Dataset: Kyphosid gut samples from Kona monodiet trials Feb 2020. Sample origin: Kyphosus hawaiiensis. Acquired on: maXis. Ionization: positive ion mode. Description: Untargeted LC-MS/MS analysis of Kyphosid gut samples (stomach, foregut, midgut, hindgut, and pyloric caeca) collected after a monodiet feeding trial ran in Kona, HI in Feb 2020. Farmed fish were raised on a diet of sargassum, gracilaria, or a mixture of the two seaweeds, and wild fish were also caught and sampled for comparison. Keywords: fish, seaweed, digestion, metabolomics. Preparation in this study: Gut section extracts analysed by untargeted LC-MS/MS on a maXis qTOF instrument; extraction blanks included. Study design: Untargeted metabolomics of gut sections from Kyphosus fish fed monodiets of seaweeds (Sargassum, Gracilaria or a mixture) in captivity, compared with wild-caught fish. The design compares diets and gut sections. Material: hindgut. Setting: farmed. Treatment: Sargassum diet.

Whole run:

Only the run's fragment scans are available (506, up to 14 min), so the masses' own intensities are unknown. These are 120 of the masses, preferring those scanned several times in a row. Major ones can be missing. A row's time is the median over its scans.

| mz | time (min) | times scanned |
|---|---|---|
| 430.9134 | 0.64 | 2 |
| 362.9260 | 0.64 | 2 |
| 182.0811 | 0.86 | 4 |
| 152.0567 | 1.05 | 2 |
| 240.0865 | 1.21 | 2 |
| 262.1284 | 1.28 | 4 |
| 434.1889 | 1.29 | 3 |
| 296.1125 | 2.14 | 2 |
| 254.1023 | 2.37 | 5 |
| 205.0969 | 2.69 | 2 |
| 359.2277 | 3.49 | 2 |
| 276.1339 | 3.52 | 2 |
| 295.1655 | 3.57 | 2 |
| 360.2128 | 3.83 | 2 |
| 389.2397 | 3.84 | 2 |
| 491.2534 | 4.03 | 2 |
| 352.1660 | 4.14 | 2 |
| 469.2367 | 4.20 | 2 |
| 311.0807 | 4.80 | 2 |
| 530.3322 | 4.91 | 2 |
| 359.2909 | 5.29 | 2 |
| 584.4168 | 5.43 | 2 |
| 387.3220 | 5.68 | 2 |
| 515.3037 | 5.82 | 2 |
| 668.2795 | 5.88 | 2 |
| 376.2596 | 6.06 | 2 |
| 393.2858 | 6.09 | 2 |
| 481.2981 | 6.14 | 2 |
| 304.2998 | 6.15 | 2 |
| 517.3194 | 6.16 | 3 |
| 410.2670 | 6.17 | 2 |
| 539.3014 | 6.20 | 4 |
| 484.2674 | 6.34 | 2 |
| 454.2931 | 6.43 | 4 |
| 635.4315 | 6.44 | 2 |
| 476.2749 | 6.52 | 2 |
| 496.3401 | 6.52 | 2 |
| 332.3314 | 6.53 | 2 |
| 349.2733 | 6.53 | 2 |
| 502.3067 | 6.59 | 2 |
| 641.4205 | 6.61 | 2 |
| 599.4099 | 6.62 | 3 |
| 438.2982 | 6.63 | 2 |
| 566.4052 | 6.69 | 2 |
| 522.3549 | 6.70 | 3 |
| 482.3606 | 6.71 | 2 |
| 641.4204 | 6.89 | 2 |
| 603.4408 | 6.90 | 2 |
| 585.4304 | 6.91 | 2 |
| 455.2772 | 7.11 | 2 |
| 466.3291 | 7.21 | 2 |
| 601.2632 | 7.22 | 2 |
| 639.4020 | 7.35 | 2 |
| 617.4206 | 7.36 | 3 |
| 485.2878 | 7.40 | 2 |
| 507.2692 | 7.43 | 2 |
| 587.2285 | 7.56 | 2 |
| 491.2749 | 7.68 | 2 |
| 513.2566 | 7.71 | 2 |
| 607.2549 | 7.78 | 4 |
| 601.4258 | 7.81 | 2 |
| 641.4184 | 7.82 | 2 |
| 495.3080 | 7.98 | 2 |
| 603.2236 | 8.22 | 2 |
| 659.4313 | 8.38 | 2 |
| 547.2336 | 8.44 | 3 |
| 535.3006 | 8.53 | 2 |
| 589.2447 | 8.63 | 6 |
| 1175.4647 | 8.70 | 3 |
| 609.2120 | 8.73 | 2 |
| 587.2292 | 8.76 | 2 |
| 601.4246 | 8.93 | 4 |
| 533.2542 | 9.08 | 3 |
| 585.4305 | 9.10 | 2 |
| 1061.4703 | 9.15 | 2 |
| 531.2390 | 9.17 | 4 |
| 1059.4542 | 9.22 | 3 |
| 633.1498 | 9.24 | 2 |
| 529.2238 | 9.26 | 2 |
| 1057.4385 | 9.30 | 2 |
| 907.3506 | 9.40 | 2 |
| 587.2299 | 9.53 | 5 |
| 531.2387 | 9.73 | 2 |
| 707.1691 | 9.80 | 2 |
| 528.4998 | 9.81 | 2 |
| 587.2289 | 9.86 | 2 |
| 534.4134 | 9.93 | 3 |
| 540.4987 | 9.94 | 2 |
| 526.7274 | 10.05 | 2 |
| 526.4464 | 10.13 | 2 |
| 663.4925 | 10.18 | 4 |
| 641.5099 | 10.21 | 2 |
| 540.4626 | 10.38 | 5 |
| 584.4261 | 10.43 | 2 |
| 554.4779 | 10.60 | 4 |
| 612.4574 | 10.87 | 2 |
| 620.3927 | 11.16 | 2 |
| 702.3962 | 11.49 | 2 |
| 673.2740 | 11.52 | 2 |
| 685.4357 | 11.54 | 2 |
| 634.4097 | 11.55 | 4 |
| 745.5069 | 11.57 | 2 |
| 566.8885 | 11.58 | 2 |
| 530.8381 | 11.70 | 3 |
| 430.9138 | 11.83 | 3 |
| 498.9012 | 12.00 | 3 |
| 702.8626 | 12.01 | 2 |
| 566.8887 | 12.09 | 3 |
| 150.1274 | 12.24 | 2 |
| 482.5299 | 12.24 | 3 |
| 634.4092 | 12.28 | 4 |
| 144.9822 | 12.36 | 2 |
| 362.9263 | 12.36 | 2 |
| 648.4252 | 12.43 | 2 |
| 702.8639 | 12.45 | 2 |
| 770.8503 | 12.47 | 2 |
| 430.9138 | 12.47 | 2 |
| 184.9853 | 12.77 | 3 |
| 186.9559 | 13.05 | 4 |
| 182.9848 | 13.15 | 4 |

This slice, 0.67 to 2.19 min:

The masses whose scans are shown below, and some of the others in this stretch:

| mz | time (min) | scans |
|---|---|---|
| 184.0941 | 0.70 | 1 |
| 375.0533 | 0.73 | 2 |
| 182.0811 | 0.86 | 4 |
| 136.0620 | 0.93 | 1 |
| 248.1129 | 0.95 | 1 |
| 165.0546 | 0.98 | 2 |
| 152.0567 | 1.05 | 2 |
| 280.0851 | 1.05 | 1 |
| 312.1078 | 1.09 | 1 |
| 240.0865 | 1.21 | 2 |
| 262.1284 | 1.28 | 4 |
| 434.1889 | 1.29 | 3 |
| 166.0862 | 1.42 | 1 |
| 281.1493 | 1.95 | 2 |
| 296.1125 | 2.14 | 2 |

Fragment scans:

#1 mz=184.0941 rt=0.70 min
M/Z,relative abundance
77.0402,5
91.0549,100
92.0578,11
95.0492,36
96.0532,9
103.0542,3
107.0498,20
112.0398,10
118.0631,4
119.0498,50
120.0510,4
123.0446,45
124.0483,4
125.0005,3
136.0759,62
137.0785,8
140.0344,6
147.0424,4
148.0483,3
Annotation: Best ion formula, uncertain: C7H15NNaO3+. This ion alone may not settle the call. Some main peaks are unassigned, so the spectrum may be mixed.

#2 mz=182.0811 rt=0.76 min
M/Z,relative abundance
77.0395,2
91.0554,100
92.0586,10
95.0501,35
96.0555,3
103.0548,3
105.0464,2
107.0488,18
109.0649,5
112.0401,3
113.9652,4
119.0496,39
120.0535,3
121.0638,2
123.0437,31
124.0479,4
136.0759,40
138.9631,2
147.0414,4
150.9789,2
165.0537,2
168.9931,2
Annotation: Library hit: Tyrosine; C9H11NO3; [M+H]+; NC(Cc1ccc(O)cc1)C(=O)O. A positional isomer or stereoisomer could give the same spectrum.
Peak formulas, by exact mass:
  m/z 136.0759 C8H10NO+ tyrosine immonium
  m/z 123.0437 C7H7O2+
  m/z 119.0496 C8H7O+
  m/z 109.0649 C7H9O+ (piece *Cc1ccc(O)cc1)
  m/z 107.0488 C7H7O+ hydroxybenzyl
  m/z 103.0548 C8H7+
  m/z 95.0501 C6H7O+ (piece *c1ccc(O)cc1)
  m/z 91.0554 C7H7+ benzyl/tropylium
  m/z 77.0395 C6H5+ phenyl

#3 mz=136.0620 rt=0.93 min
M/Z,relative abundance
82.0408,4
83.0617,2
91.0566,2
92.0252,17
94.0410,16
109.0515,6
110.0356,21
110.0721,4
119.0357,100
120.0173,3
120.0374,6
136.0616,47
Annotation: Adenine, C5H5N5, [M+H]+, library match (level 2). SMILES Nc1ncnc2[nH]cnc12 Regioisomers cannot be ruled out by MS2.
Peak formulas, by exact mass:
  m/z 136.0616 C5H6N5+ precursor
  m/z 119.0357 C5H3N4+
  m/z 109.0515 C4H5N4+
  m/z 94.0410 C4H4N3+
  m/z 92.0252 C4H2N3+
  m/z 82.0408 C3H4N3+

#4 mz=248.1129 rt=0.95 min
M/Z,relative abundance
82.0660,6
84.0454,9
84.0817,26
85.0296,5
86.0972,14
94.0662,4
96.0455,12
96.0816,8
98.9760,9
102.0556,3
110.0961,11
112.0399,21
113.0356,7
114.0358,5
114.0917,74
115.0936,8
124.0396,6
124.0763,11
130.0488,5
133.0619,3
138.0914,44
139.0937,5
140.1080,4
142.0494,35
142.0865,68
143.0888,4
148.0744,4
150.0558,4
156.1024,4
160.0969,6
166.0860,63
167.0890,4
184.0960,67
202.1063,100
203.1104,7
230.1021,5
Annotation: Ion C10H18NO6+, likely [M+H]+ of C10H17NO6; structure open.
Structure candidates for C10H17NO6 [M+H]+, most likely first:
  CCCC(NC(CCC(=O)O)C(=O)O)C(=O)O (in silico) 11%
  Valinopine, CC(C)C(NC(CCC(=O)O)C(=O)O)C(=O)O 6%
  2-[(4-carboxy-3-methylbutyl)amino]butanedioic acid, CC(CCNC(CC(=O)O)C(=O)O)CC(=O)O 3%
  none of these 80%
Peak formulas, by exact mass:
  m/z 230.1021 C10H16NO5+
  m/z 166.0860 C9H12NO2+
  m/z 160.0969 C7H14NO3+
  m/z 156.1024 C8H14NO2+
  m/z 150.0558 C8H8NO2+
  m/z 142.0865 C7H12NO2+
  m/z 142.0494 C6H8NO3+
  m/z 140.1080 C8H14NO+
  m/z 138.0914 C8H12NO+
  m/z 124.0763 C7H10NO+
  m/z 124.0396 C6H6NO2+
  m/z 114.0917 C6H12NO+
  m/z 112.0399 C5H6NO2+
  m/z 110.0961 C7H12N+
  m/z 96.0816 C6H10N+
  m/z 96.0455 C5H6NO+
  m/z 86.0972 C5H12N+
  m/z 84.0817 C5H10N+
  m/z 84.0454 C4H6NO+
  m/z 82.0660 C5H8N+

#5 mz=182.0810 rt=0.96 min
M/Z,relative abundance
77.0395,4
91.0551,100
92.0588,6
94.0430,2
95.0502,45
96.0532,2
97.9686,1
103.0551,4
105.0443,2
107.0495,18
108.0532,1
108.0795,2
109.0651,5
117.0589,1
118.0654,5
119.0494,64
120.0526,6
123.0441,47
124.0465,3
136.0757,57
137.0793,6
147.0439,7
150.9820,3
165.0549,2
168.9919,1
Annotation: [M+H]+, C9H11NO3, c1cc(CC(N)C(=O)O)ccc1O, Tyrosine [level 2].
Peak formulas, by exact mass:
  m/z 165.0549 C9H9O3+
  m/z 147.0439 C9H7O2+
  m/z 136.0757 C8H10NO+ tyrosine immonium
  m/z 123.0441 C7H7O2+
  m/z 119.0494 C8H7O+
  m/z 118.0654 C8H8N+
  m/z 109.0651 C7H9O+ (piece *Cc1ccc(O)cc1)
  m/z 107.0495 C7H7O+ hydroxybenzyl
  m/z 103.0551 C8H7+
  m/z 95.0502 C6H7O+ (piece *c1ccc(O)cc1)
  m/z 91.0551 C7H7+ benzyl/tropylium
  m/z 77.0395 C6H5+ phenyl

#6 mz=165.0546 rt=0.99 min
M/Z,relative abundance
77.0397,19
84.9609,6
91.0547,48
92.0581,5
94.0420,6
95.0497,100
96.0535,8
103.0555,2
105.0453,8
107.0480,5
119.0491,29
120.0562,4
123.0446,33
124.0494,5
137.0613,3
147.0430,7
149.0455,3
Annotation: Ion formula C9H9O3+; adduct and structure open.
Peak formulas, by exact mass:
  m/z 123.0446 C7H7O2+
  m/z 119.0491 C8H7O+
  m/z 95.0497 C6H7O+
  m/z 91.0547 C7H7+
  m/z 77.0397 C6H5+

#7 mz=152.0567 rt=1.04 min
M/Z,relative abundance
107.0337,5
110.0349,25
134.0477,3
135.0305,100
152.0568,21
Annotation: Ion formula C5H6N5O+; adduct and structure open.
Peak formulas, by exact mass:
  m/z 152.0568 C5H6N5O+ precursor
  m/z 135.0305 C5H3N4O+
  m/z 110.0349 C4H4N3O+

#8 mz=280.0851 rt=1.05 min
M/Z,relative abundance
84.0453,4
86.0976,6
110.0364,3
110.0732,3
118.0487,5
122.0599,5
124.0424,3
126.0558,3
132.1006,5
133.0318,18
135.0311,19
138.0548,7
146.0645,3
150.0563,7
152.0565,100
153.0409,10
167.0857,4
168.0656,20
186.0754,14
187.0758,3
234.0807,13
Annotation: Mass differences fit CH2O2 to 234.0807. Small ions: 138.0548 C7H8NO2+, 122.0599 C7H8NO+.

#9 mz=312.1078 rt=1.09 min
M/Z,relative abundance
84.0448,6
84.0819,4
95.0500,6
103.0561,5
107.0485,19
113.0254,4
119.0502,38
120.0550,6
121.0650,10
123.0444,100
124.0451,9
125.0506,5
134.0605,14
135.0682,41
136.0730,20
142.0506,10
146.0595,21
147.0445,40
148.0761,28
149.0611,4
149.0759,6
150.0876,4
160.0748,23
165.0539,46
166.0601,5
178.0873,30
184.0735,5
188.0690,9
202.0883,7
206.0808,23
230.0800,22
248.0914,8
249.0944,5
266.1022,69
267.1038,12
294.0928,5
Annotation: Likely O=C(O)CCC(NC(Cc1ccc(O)cc1)C(=O)O)C(=O)O or a close isomer (C14H17NO7, [M+H]+).
Structure candidates for C14H17NO7 [M+H]+, most likely first:
  O=C(O)CCC(NC(Cc1ccc(O)cc1)C(=O)O)C(=O)O 27%
  none of these 73%
Peak formulas, by exact mass:
  m/z 266.1022 C13H16NO5+
  m/z 248.0914 C13H14NO4+
  m/z 230.0800 C10H14O6+•
  m/z 206.0808 C11H12NO3+
  m/z 178.0873 C10H12NO2+
  m/z 148.0761 C9H10NO+
  m/z 147.0445 C9H7O2+
  m/z 146.0595 C9H8NO+
  m/z 142.0506 C6H8NO3+
  m/z 135.0682 C8H9NO+•
  m/z 134.0605 C8H8NO+
  m/z 123.0444 C7H7O2+
  m/z 121.0650 C8H9O+
  m/z 119.0502 C8H7O+
  m/z 107.0485 C7H7O+
  m/z 95.0500 C6H7O+
  m/z 84.0448 C4H6NO+

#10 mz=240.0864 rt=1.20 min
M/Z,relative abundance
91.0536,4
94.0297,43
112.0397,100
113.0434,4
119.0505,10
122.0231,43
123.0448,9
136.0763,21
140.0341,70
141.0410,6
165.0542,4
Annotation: Ion C11H14NO5+, likely [M+H]+ of C11H13NO5; structure open. Likely class: Pyridines and derivatives.
Peak formulas, by exact mass:
  m/z 165.0542 C9H9O3+
  m/z 140.0341 C6H6NO3+
  m/z 136.0763 C8H10NO+
  m/z 123.0448 C7H7O2+
  m/z 122.0231 C6H4NO2+
  m/z 112.0397 C5H6NO2+
  m/z 94.0297 C5H4NO+

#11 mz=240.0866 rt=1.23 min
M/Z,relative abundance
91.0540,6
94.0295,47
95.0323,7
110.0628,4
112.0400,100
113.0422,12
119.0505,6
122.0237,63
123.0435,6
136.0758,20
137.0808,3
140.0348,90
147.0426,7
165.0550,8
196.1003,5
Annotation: Ion C11H14NO5+, likely [M+H]+ of C11H13NO5; structure open.
Peak formulas, by exact mass:
  m/z 165.0550 C9H9O3+
  m/z 140.0348 C6H6NO3+
  m/z 136.0758 C8H10NO+
  m/z 123.0435 C7H7O2+
  m/z 122.0237 C6H4NO2+
  m/z 112.0400 C5H6NO2+
  m/z 94.0295 C5H4NO+
  m/z 91.0540 C7H7+

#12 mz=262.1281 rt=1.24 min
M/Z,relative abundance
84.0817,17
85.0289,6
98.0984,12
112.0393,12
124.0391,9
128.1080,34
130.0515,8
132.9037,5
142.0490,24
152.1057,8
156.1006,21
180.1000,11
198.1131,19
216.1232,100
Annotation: Ion C11H20NO6+, likely [M+H]+ of C11H19NO6; structure open.
Peak formulas, by exact mass:
  m/z 216.1232 C10H18NO4+
  m/z 198.1131 C10H16NO3+
  m/z 128.1080 C7H14NO+
  m/z 124.0391 C6H6NO2+
  m/z 112.0393 C5H6NO2+
  m/z 85.0289 C4H5O2+
  m/z 84.0817 C5H10N+

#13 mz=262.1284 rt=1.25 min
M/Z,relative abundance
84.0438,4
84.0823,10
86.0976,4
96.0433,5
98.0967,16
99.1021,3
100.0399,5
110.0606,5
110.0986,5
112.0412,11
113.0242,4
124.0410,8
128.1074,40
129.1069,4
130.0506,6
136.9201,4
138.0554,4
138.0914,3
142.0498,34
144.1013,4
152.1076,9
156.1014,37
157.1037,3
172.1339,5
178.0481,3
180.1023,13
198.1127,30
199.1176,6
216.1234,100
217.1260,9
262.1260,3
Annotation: Ion C11H20NO6+, likely [M+H]+ of C11H19NO6; structure open.
Peak formulas, by exact mass:
  m/z 216.1234 C10H18NO4+
  m/z 198.1127 C10H16NO3+
  m/z 180.1023 C10H14NO2+
  m/z 172.1339 C9H18NO2+
  m/z 156.1014 C8H14NO2+
  m/z 152.1076 C9H14NO+
  m/z 144.1013 C7H14NO2+
  m/z 142.0498 C6H8NO3+
  m/z 130.0506 C5H8NO3+
  m/z 128.1074 C7H14NO+
  m/z 110.0606 C6H8NO+
  m/z 100.0399 C4H6NO2+
  m/z 98.0967 C6H12N+

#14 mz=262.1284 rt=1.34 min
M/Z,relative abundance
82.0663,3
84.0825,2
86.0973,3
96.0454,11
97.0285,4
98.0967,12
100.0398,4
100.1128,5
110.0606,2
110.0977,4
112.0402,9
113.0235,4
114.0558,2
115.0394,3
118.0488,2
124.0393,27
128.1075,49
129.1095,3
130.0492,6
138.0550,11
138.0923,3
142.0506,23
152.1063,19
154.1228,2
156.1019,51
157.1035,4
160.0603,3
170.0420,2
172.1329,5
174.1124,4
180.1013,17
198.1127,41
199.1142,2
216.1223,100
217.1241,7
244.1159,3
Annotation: Ion C11H20NO6+, likely [M+H]+ of C11H19NO6; structure open.
Peak formulas, by exact mass:
  m/z 198.1127 C10H16NO3+
  m/z 174.1124 C8H16NO3+
  m/z 172.1329 C9H18NO2+
  m/z 156.1019 C8H14NO2+
  m/z 142.0506 C6H8NO3+
  m/z 138.0550 C7H8NO2+
  m/z 128.1075 C7H14NO+
  m/z 124.0393 C6H6NO2+
  m/z 112.0402 C5H6NO2+
  m/z 100.1128 C6H14N+
  m/z 100.0398 C4H6NO2+
  m/z 98.0967 C6H12N+
  m/z 97.0285 C5H5O2+
  m/z 96.0454 C5H6NO+

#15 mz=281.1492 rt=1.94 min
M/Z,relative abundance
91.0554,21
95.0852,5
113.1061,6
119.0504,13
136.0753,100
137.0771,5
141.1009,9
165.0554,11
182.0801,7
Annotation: Ion C14H21N2O4+, likely [M+H]+ of C14H20N2O4; structure open. A better scan would help confirm this.
Structure candidates for C14H20N2O4 [M+H]+, most likely first:
  Val-Tyr, CC(C)C(N)C(=O)NC(Cc1ccc(O)cc1)C(=O)O 11%
  2-(5-aminopentanoylamino)-3-(4-hydroxyphenyl)propanoic acid, NCCCCC(=O)NC(Cc1ccc(O)cc1)C(=O)O 7%
  Tyrosyl-Valine, CC(C)C(NC(=O)C(N)Cc1ccc(O)cc1)C(=O)O 5%
  none of these 77%
Peak formulas, by exact mass:
  m/z 165.0554 C9H9O3+
  m/z 136.0753 C8H10NO+
  m/z 119.0504 C8H7O+
  m/z 95.0852 C7H11+
  m/z 91.0554 C7H7+

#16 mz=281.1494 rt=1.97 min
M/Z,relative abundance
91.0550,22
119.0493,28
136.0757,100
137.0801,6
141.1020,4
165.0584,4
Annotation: [M+H]+ of C14H20N2O4: Tyrosyl-Valine, CC(C)C(NC(=O)C(N)Cc1ccc(O)cc1)C(=O)O, or an isomer much like it.
Peak formulas, by exact mass:
  m/z 141.1020 C7H13N2O+
  m/z 136.0757 C8H10NO+
  m/z 119.0493 C8H7O+
  m/z 91.0550 C7H7+

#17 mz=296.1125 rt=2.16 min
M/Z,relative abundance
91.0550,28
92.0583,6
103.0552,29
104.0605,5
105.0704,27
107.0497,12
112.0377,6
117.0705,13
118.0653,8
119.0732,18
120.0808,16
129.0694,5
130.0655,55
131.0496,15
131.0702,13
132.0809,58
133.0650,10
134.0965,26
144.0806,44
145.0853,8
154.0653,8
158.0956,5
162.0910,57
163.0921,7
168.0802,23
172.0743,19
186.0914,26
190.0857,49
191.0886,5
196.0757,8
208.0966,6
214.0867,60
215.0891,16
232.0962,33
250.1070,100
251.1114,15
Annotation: Ion C14H18NO6+, likely [M+H]+ of C14H17NO6; structure open. Likely class: Carboxylic acids and derivatives.
Peak formulas, by exact mass:
  m/z 250.1070 C13H16NO4+
  m/z 214.0867 C13H12NO2+
  m/z 208.0966 C11H14NO3+
  m/z 196.0757 C13H10NO+
  m/z 186.0914 C12H12NO+
  m/z 162.0910 C10H12NO+
  m/z 154.0653 C11H8N+
  m/z 144.0806 C10H10N+
  m/z 134.0965 C9H12N+
  m/z 133.0650 C9H9O+
  m/z 132.0809 C9H10N+
  m/z 131.0496 C9H7O+
  m/z 130.0655 C9H8N+
  m/z 129.0694 C10H9+
  m/z 120.0808 C8H10N+
  m/z 119.0732 C8H9N+•
  m/z 118.0653 C8H8N+
  m/z 117.0705 C9H9+
  m/z 107.0497 C7H7O+
  m/z 105.0704 C8H9+
  m/z 103.0552 C8H7+
  m/z 91.0550 C7H7+

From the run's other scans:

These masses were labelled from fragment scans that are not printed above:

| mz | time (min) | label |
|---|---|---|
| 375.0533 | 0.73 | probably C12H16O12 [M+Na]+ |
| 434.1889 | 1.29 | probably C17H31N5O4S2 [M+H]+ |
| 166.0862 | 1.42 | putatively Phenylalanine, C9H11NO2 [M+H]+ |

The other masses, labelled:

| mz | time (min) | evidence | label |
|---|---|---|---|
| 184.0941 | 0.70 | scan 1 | tentatively C7H15NNaO3+ (the spectrum may be mixed) |
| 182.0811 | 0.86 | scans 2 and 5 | putatively Tyrosine, C9H11NO3 [M+H]+ |
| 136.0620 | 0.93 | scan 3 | putatively Adenine, C5H5N5 [M+H]+ |
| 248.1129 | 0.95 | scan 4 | probably C10H17NO6 [M+H]+ |
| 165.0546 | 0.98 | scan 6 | C9H9O3+ |
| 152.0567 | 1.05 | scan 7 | C5H6N5O+ |
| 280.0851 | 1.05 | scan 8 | no label |
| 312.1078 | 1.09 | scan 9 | likely O=C(O)CCC(NC(Cc1ccc(O)cc1)C(=O)O)C(=O)O or an isomer, C14H17NO7 [M+H]+ |
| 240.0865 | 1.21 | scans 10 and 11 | probably C11H13NO5 [M+H]+ |
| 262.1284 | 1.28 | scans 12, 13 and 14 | probably C11H19NO6 [M+H]+ |
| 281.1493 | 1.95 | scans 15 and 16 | Tyrosyl-Valine or an isomer, C14H20N2O4 [M+H]+ |
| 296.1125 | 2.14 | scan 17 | probably C14H17NO6 [M+H]+ |